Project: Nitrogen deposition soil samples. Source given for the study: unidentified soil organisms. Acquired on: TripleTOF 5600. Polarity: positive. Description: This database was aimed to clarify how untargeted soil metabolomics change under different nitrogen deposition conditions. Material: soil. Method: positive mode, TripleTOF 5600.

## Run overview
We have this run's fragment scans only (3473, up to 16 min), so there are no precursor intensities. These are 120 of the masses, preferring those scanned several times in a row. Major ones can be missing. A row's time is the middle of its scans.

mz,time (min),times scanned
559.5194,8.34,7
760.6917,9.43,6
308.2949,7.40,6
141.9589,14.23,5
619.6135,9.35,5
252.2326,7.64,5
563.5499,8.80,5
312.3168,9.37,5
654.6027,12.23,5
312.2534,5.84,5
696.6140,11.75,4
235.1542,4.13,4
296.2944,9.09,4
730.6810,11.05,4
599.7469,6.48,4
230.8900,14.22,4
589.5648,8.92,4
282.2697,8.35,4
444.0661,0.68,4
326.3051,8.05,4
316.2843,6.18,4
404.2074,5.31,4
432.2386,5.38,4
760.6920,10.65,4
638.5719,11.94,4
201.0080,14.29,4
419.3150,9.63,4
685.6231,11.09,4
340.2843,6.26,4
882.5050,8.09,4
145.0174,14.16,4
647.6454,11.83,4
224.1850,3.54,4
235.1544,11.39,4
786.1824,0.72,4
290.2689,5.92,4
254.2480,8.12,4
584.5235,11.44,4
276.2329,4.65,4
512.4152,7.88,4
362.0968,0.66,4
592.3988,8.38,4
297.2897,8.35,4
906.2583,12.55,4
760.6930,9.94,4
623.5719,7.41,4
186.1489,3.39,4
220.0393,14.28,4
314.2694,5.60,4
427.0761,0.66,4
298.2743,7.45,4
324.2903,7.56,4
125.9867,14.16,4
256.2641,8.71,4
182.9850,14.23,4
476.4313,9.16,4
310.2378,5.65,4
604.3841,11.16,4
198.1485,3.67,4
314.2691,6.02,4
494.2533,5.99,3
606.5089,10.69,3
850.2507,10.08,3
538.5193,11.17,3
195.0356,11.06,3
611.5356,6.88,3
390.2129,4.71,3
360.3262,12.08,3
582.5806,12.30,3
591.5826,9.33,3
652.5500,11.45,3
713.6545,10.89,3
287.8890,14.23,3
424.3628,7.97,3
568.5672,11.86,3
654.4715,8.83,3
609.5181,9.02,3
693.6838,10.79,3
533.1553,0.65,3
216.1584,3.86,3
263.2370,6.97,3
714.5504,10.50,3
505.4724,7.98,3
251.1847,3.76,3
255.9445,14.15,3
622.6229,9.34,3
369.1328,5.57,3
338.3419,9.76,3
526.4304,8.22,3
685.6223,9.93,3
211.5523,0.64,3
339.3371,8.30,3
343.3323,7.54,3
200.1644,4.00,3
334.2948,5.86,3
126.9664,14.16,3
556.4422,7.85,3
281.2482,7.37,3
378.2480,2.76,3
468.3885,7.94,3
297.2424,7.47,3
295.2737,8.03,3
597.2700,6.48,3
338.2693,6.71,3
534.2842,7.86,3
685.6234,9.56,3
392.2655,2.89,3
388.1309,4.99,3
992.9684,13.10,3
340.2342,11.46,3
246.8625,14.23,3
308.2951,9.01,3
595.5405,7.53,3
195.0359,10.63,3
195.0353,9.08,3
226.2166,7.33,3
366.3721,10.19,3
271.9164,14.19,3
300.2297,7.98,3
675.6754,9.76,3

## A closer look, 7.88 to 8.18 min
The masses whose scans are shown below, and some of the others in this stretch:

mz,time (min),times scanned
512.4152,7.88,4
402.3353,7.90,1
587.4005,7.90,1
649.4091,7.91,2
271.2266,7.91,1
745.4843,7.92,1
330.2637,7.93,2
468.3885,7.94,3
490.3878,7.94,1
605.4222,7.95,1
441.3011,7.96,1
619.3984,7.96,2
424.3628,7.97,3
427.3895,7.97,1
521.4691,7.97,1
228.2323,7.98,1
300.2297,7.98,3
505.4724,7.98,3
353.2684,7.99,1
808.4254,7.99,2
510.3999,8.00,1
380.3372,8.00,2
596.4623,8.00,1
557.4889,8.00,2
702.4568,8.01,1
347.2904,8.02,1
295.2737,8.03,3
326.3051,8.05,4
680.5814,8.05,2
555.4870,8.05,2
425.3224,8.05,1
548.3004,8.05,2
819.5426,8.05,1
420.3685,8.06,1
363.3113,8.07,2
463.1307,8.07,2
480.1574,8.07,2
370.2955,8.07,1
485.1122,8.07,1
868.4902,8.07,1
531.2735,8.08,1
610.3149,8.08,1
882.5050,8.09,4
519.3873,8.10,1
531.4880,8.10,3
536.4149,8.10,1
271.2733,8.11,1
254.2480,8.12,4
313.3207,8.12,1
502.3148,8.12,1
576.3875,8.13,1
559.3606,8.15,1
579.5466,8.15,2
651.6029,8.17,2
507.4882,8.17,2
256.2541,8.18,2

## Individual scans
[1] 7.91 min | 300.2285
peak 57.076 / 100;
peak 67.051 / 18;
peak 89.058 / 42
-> Ion formula probably C18H31NNaO+. This ion alone may not settle the call.

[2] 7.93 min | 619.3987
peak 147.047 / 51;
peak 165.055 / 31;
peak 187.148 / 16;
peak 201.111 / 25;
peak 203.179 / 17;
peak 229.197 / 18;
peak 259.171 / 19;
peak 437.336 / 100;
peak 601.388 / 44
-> Likely formula C39H54O6 ([M+H]+, ion C39H55O6+).
Ranked candidates for C39H54O6 [M+H]+: C=C(C)C1CCC2(COC(=O)C=Cc3ccc(O)cc3)CCC3(C(=O)O)C(CCC4C5(C)CCC(O)C(C)(C)C5CCC43C)C12, p=0.42; CC1CC(C(=O)O)C2CCC3(C)C(=CCC4C5(C)CC(O)C(OC(=O)C=Cc6ccc(O)cc6)C(C)(C)C5CCC43C)C2C1C, p=0.13; something else, p=0.45
Annotated peaks: 165.055 C9H9O3+; 187.148 C14H19+; 201.111 C10H17O4+; 203.179 C15H23+; 229.197 C17H25+; 259.171 C17H23O2+; 601.388 C39H53O5+ (loss of H2O)

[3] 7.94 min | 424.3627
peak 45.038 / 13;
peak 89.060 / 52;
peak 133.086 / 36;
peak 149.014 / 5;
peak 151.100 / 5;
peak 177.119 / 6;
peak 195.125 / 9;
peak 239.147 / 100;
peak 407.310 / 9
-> Ion formula C22H50NO6+; adduct and structure open. This scan alone may not settle the call.

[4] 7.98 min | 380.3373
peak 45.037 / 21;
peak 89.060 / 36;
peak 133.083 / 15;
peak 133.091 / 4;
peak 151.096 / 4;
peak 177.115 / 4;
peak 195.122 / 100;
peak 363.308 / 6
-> [M+NH4]+ of C20H42O5; a weak lead is 3,6,9,12-Tetraoxatetracosan-1-ol, CCCCCCCCCCCCOCCOCCOCCOCCO or something close to it. Class: Organooxygen compounds.
Annotated peaks: 195.122 C8H19O5+; 363.308 C20H43O5+ (loss of NH3)

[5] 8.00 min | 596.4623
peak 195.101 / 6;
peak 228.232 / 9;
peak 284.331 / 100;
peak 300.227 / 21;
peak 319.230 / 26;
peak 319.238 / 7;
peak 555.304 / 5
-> Ion formula probably C36H63NNaO4+. This ion alone may not settle the call.
Annotated peaks: 195.101 C11H15O3+; 228.232 C14H30NO+; 284.331 C19H42N+; 319.230 C23H29N+•

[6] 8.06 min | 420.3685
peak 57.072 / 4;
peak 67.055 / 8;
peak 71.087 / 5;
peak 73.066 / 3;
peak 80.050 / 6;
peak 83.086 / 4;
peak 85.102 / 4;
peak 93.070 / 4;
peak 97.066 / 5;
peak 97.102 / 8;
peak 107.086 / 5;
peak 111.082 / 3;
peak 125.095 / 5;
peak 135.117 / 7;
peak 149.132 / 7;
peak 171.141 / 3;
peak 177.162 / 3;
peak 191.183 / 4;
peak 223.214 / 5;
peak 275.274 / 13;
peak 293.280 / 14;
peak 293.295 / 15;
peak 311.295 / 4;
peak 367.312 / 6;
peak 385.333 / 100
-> A weak lead: MG 20:0;O, C23H46O5, [M+NH4]+.
Annotated peaks: 67.055 C5H7+; 93.070 C7H9+; 97.102 C7H13+; 107.086 C8H11+; 125.095 C8H13O+; 135.117 C10H15+; 149.132 C11H17+; 275.274 C20H35+; 311.295 C20H39O2+; 385.333 C23H45O4+ (loss of H2O + NH3)

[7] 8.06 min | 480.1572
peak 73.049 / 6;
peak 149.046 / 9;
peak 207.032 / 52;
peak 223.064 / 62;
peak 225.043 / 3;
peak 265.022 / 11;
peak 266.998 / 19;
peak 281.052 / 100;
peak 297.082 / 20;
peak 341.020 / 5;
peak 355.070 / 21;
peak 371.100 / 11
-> No confident formula. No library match.

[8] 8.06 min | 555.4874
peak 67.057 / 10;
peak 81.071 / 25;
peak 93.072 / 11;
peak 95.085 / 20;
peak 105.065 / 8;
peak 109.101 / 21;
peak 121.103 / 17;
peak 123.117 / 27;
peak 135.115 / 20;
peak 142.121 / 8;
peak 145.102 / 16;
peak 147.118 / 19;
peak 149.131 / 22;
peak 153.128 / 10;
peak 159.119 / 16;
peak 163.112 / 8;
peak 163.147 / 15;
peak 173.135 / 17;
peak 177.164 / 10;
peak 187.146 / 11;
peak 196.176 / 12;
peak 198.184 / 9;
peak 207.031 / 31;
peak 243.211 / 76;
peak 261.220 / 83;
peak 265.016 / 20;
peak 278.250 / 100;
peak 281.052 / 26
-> Ion formula probably C36H63N2O2+.

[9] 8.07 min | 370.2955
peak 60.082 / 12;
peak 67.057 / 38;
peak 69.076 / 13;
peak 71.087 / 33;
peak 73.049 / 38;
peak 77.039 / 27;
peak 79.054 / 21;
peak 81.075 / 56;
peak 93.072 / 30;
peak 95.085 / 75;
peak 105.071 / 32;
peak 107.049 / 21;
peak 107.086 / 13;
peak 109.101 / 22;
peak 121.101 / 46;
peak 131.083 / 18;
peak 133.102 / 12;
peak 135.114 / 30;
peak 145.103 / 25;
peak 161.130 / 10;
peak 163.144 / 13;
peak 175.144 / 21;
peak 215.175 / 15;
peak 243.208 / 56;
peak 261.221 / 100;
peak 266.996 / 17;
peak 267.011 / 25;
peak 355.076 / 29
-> Ion formula C21H40NO4+; adduct and structure open.

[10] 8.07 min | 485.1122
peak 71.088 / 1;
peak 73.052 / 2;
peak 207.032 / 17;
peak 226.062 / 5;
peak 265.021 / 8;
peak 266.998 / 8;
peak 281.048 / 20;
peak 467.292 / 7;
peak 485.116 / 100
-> Reads as siloxane background ion.

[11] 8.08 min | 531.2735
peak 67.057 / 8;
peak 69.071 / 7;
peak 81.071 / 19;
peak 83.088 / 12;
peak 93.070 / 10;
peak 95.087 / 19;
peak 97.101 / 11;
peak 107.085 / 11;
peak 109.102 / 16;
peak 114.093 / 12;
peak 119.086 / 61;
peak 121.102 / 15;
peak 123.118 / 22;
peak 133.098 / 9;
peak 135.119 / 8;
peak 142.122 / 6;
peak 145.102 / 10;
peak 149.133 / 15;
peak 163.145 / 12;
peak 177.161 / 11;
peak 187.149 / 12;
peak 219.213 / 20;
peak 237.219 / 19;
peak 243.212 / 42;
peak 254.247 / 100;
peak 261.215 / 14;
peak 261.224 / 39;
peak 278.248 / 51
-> Ion formula probably C33H39O6+. This ion alone may not settle the call.

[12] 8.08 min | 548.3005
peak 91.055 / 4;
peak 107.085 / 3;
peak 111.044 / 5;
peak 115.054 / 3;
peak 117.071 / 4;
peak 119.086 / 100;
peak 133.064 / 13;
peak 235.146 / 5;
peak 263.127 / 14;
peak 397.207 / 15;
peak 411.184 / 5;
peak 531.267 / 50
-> Likely formula C33H38O6 ([M+NH4]+, ion C33H42NO6+).
Annotated peaks: 111.044 C6H7O2+; 119.086 C9H11+; 133.064 C9H9O+; 263.127 C15H19O4+

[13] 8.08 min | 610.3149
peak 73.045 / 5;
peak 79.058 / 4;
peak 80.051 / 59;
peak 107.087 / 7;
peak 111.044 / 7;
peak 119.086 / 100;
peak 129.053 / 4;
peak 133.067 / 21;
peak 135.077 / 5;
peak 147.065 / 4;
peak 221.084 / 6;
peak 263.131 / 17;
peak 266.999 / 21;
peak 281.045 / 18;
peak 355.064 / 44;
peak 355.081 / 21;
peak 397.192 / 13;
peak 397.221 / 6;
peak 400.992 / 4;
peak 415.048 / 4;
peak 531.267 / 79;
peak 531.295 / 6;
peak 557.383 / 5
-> Low-mass fragments fit 119.086 C9H11+, 80.051 C5H6N+. No confident formula. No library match.

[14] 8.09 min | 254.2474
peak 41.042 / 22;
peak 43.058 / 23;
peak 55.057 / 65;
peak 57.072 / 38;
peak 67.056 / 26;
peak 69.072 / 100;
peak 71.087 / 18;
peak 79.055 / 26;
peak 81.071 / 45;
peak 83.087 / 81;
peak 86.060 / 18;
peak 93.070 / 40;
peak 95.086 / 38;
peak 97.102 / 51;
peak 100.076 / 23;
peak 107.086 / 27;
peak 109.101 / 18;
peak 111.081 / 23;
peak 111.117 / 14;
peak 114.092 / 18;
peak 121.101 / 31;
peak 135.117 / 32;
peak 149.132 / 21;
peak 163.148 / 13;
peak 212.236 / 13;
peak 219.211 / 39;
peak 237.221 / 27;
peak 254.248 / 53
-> Ion formula C16H32NO+; adduct and structure open.
Annotated peaks: 79.055 C6H7+; 83.087 C6H11+; 86.060 C4H8NO+; 93.070 C7H9+; 95.086 C7H11+; 97.102 C7H13+; 100.076 C5H10NO+; 107.086 C8H11+; 109.101 C8H13+; 111.081 C7H11O+; 111.117 C8H15+; 114.092 C6H12NO+; 121.101 C9H13+; 135.117 C10H15+; 212.236 C14H30N+ (loss of C2H2O); 219.211 C16H27+ (loss of H2O + NH3); 237.221 C16H29O+ (loss of NH3); 254.248 precursor

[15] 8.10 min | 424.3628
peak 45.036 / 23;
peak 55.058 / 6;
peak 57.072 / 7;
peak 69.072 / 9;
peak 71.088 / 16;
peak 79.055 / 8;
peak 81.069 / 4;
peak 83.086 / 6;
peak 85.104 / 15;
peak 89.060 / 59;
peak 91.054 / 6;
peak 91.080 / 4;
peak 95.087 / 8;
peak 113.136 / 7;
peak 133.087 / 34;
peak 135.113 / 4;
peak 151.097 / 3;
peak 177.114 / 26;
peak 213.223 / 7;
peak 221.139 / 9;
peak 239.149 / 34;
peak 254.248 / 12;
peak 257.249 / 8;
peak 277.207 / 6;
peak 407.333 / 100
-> Ion formula C22H50NO6+; adduct and structure open. This scan alone may not settle the call.

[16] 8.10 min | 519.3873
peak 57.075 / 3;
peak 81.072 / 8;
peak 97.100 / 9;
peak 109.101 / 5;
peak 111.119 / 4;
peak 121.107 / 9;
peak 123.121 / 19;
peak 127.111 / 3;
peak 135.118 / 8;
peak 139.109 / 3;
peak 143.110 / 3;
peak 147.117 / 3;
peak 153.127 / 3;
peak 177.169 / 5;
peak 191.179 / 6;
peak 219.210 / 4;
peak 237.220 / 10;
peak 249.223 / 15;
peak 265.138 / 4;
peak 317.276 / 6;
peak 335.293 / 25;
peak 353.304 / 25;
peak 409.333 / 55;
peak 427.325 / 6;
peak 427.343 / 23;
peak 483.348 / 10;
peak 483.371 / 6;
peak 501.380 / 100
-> Likely formula C28H54O8 ([M+H]+, ion C28H55O8+).
Ranked candidates for C28H54O8 [M+H]+: O=C(CCCCCCCCCCCCCCCCCCCCC(=O)OCC(O)CO)OCC(O)CO (in silico), p=0.10; CC(C)CCCCCCCCCCCCCCCC(CC(=O)OCC(O)CO)C(=O)OCC(O)CO, p=0.03; something else, p=0.87
Annotated peaks: 109.101 C8H13+; 191.179 C14H23+; 237.220 C16H29O+; 249.223 C17H29O+; 353.304 C22H41O3+; 409.333 C25H45O4+; 427.343 C25H47O5+ (loss of C3H8O3); 483.371 C28H51O6+ (loss of 2 H2O); 501.380 C28H53O7+ (loss of H2O)

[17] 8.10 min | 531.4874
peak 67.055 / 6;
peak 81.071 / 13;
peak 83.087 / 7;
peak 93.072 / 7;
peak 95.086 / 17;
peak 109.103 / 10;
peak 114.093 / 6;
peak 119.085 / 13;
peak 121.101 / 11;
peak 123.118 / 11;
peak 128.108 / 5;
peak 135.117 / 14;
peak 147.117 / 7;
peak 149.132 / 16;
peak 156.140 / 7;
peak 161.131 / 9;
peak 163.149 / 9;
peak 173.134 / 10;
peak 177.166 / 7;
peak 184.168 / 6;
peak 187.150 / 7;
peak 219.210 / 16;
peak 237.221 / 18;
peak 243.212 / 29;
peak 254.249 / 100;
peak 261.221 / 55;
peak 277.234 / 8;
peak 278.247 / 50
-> Ranked ion formulas (unconfirmed): C34H63N2O2+, score 0.67. The first would be C34H62N2O2 as [M+H]+. Assuming C34H63N2O2+: assigned ions: 278.247 C18H32NO+, 261.221 C18H29O+, 254.249 C16H32NO+, 243.212 C18H27+, 237.221 C16H29O+, 219.210 C16H27+, 163.149 C12H19+, 149.132 C11H17+, 147.117 C11H15+, 135.117 C10H15+, 123.118 C9H15+, 121.101 C9H13+, 119.085 C9H11+, 95.086 C7H11+, 83.087 C6H11+, 81.071 C6H9+, 67.055 C5H7+. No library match.

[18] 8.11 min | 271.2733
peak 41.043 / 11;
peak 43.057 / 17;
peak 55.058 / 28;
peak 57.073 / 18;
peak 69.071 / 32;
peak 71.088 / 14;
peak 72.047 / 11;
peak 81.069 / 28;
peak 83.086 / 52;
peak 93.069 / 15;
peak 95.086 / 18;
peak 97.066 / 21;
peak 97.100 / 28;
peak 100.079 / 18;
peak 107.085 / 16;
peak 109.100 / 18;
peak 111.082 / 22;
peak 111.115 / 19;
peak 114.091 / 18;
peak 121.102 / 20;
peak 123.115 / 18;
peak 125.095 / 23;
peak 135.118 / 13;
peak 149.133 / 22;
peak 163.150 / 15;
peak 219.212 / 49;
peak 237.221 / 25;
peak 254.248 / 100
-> Ion formula probably C16H35N2O+. The call may need more than this one scan.
Annotated peaks: 81.069 C6H9+; 83.086 C6H11+; 93.069 C7H9+; 95.086 C7H11+; 107.085 C8H11+; 109.100 C8H13+; 114.091 C6H12NO+; 121.102 C9H13+; 125.095 C8H13O+; 135.118 C10H15+; 149.133 C11H17+; 254.248 C16H32NO+ (loss of NH3)

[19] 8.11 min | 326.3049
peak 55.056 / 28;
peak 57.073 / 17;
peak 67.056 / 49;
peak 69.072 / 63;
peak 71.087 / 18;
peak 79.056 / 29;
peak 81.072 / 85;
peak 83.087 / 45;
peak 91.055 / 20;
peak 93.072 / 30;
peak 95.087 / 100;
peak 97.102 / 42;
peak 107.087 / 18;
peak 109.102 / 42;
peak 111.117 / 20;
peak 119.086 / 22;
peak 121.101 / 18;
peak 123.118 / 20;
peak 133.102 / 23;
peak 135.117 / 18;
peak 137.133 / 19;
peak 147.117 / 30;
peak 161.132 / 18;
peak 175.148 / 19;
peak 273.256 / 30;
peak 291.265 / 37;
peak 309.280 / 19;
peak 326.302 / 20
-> Ion formula C20H40NO2+; adduct and structure open. This scan alone may not settle the call.

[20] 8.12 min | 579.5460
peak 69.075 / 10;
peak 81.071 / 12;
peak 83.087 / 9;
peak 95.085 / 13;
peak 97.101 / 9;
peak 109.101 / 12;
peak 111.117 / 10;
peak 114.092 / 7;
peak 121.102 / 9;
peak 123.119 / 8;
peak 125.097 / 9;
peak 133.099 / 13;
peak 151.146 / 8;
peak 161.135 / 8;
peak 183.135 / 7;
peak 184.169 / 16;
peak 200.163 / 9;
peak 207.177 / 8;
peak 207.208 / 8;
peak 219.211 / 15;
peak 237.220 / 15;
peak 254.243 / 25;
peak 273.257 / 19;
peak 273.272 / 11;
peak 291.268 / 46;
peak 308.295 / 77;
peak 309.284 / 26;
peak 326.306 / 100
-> Ranked ion formulas (unconfirmed): C36H71N2O3+, score 0.68. The first would be C36H70N2O3 as [M+H]+. Assuming C36H71N2O3+: fragments: 326.306 C20H40NO2+, 308.295 C20H38NO+, 291.268 C20H35O+, 273.257 C20H33+, 219.211 C16H27+, 200.163 C11H22NO2+, 184.169 C11H22NO+, 125.097 C8H13O+, 121.102 C9H13+, 114.092 C6H12NO+, 111.117 C8H15+, 109.101 C8H13+, 97.101 C7H13+, 95.085 C7H11+. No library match.

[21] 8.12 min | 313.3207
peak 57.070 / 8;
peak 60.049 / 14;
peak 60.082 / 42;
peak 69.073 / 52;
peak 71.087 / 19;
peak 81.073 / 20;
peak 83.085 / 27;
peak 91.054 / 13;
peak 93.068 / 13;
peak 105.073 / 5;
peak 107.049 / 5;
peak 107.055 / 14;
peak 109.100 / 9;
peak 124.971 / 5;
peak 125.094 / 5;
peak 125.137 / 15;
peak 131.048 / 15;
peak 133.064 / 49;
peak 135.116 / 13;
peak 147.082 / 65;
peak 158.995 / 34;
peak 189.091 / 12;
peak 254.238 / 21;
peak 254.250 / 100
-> Ion formula probably C19H41N2O+. The call may need more than this one scan.

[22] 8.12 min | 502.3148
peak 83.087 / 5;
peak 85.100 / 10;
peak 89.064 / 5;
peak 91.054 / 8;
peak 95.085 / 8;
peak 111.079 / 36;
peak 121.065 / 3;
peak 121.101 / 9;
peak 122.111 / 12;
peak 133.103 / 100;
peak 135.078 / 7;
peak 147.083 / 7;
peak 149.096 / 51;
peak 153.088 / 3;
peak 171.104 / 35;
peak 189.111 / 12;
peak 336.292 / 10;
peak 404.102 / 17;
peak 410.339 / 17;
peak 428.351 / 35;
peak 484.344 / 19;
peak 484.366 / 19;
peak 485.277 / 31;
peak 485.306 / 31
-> Ion formula probably C29H44NO6+.

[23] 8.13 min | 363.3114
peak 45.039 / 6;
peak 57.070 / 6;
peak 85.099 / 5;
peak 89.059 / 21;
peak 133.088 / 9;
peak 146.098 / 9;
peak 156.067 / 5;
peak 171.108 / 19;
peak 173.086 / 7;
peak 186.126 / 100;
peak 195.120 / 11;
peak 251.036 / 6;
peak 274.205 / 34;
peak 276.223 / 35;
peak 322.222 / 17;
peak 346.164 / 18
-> Elutes with scan 4, and together they fit one molecule, C20H42O5, as [M+NH4]+ there and [M+H]+ here. Without that clue: Low-mass fragments fit 89.059 C4H9O2+, 57.070 C4H9+. Possible markers: 89.059 (polyethylene glycol unit). No confident formula. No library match.

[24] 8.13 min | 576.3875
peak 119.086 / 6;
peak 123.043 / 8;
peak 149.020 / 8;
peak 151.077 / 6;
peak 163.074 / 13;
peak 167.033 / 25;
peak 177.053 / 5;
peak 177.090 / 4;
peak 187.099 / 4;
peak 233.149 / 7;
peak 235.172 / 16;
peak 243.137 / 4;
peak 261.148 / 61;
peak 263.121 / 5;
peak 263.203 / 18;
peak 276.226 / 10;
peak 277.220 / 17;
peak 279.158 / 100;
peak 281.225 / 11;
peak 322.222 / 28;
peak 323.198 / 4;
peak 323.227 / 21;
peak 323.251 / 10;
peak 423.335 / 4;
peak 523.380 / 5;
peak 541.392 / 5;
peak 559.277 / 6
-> Ion formula probably C33H54NO7+.
Annotated peaks: 119.086 C9H11+; 163.074 C10H11O2+; 167.033 C8H7O4+; 243.137 C16H19O2+; 261.148 C16H21O3+; 279.158 C16H23O4+; 322.222 C15H32NO6+

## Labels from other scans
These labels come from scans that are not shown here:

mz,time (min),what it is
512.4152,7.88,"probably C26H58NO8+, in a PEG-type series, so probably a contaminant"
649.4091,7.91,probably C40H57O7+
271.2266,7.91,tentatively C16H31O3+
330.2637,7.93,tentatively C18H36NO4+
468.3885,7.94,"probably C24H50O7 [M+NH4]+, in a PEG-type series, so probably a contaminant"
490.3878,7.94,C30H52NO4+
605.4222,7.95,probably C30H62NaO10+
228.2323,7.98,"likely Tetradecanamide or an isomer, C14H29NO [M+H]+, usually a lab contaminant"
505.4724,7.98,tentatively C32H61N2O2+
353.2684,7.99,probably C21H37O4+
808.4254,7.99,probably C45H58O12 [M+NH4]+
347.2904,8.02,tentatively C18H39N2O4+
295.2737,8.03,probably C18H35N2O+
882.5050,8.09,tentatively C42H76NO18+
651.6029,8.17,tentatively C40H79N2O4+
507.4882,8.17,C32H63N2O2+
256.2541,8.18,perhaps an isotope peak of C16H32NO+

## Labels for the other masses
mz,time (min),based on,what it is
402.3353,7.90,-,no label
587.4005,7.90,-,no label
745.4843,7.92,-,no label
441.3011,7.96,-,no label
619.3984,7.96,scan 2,probably C39H54O6 [M+H]+
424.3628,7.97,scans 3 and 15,"probably C22H50NO6+, in a PEG-type series, so probably a contaminant"
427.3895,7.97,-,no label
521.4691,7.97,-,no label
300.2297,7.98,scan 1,tentatively C18H31NNaO+
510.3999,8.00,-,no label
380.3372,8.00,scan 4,"tentatively 3,6,9,12-Tetraoxatetracosan-1-ol or an isomer, C20H42O5 [M+NH4]+, usually a lab contaminant"
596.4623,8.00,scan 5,tentatively C36H63NNaO4+
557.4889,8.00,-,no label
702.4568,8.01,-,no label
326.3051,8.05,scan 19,probably C20H40NO2+
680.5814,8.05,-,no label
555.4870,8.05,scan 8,tentatively C36H63N2O2+
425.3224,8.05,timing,probably [M+Na]+ of the molecule that gives 420.3685 (tentatively MG 20:0;O)
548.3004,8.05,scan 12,probably C33H38O6 [M+NH4]+
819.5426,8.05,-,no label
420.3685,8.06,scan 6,"tentatively MG 20:0;O, C23H46O5 [M+NH4]+"
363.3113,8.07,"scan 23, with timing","probably [M+H]+ of the molecule that gives 380.3372 (tentatively 3,6,9,12-Tetraoxatetracosan-1-ol or an isomer), usually a lab contaminant"
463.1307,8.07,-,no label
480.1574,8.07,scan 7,no label
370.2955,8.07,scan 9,probably C21H40NO4+
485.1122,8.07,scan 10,probably a siloxane background ion
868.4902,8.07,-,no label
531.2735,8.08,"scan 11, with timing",probably [M+H]+ of the molecule that gives 548.3004 (C33H38O6)
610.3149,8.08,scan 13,no label
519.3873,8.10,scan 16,probably C28H54O8 [M+H]+
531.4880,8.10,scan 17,no label
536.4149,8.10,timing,probably [M+NH4]+ of the molecule that gives 519.3873 (C28H54O8)
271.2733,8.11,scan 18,tentatively C16H35N2O+
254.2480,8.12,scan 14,C16H32NO+
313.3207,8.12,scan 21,tentatively C19H41N2O+
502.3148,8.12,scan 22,tentatively C29H44NO6+
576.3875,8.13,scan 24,tentatively C33H54NO7+
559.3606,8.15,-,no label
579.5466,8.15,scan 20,no label

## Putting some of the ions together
- At 8.00 min, 2 masses probably come from one molecule, tentatively 3,6,9,12-Tetraoxatetracosan-1-ol or an isomer (C20H42O5), usually a lab contaminant: 380.3372 [M+NH4]+ and 363.3113 [M+H]+.
- At 8.05 min, 2 masses probably come from one molecule, C33H38O6: 548.3004 [M+NH4]+ and 531.2735 [M+H]+.
- At 8.06 min, 2 masses probably come from one molecule, tentatively MG 20:0;O (C23H46O5): 420.3685 [M+NH4]+ and 425.3224 [M+Na]+.
- At 8.10 min, 2 masses probably come from one molecule, C28H54O8: 519.3873 [M+H]+ and 536.4149 [M+NH4]+.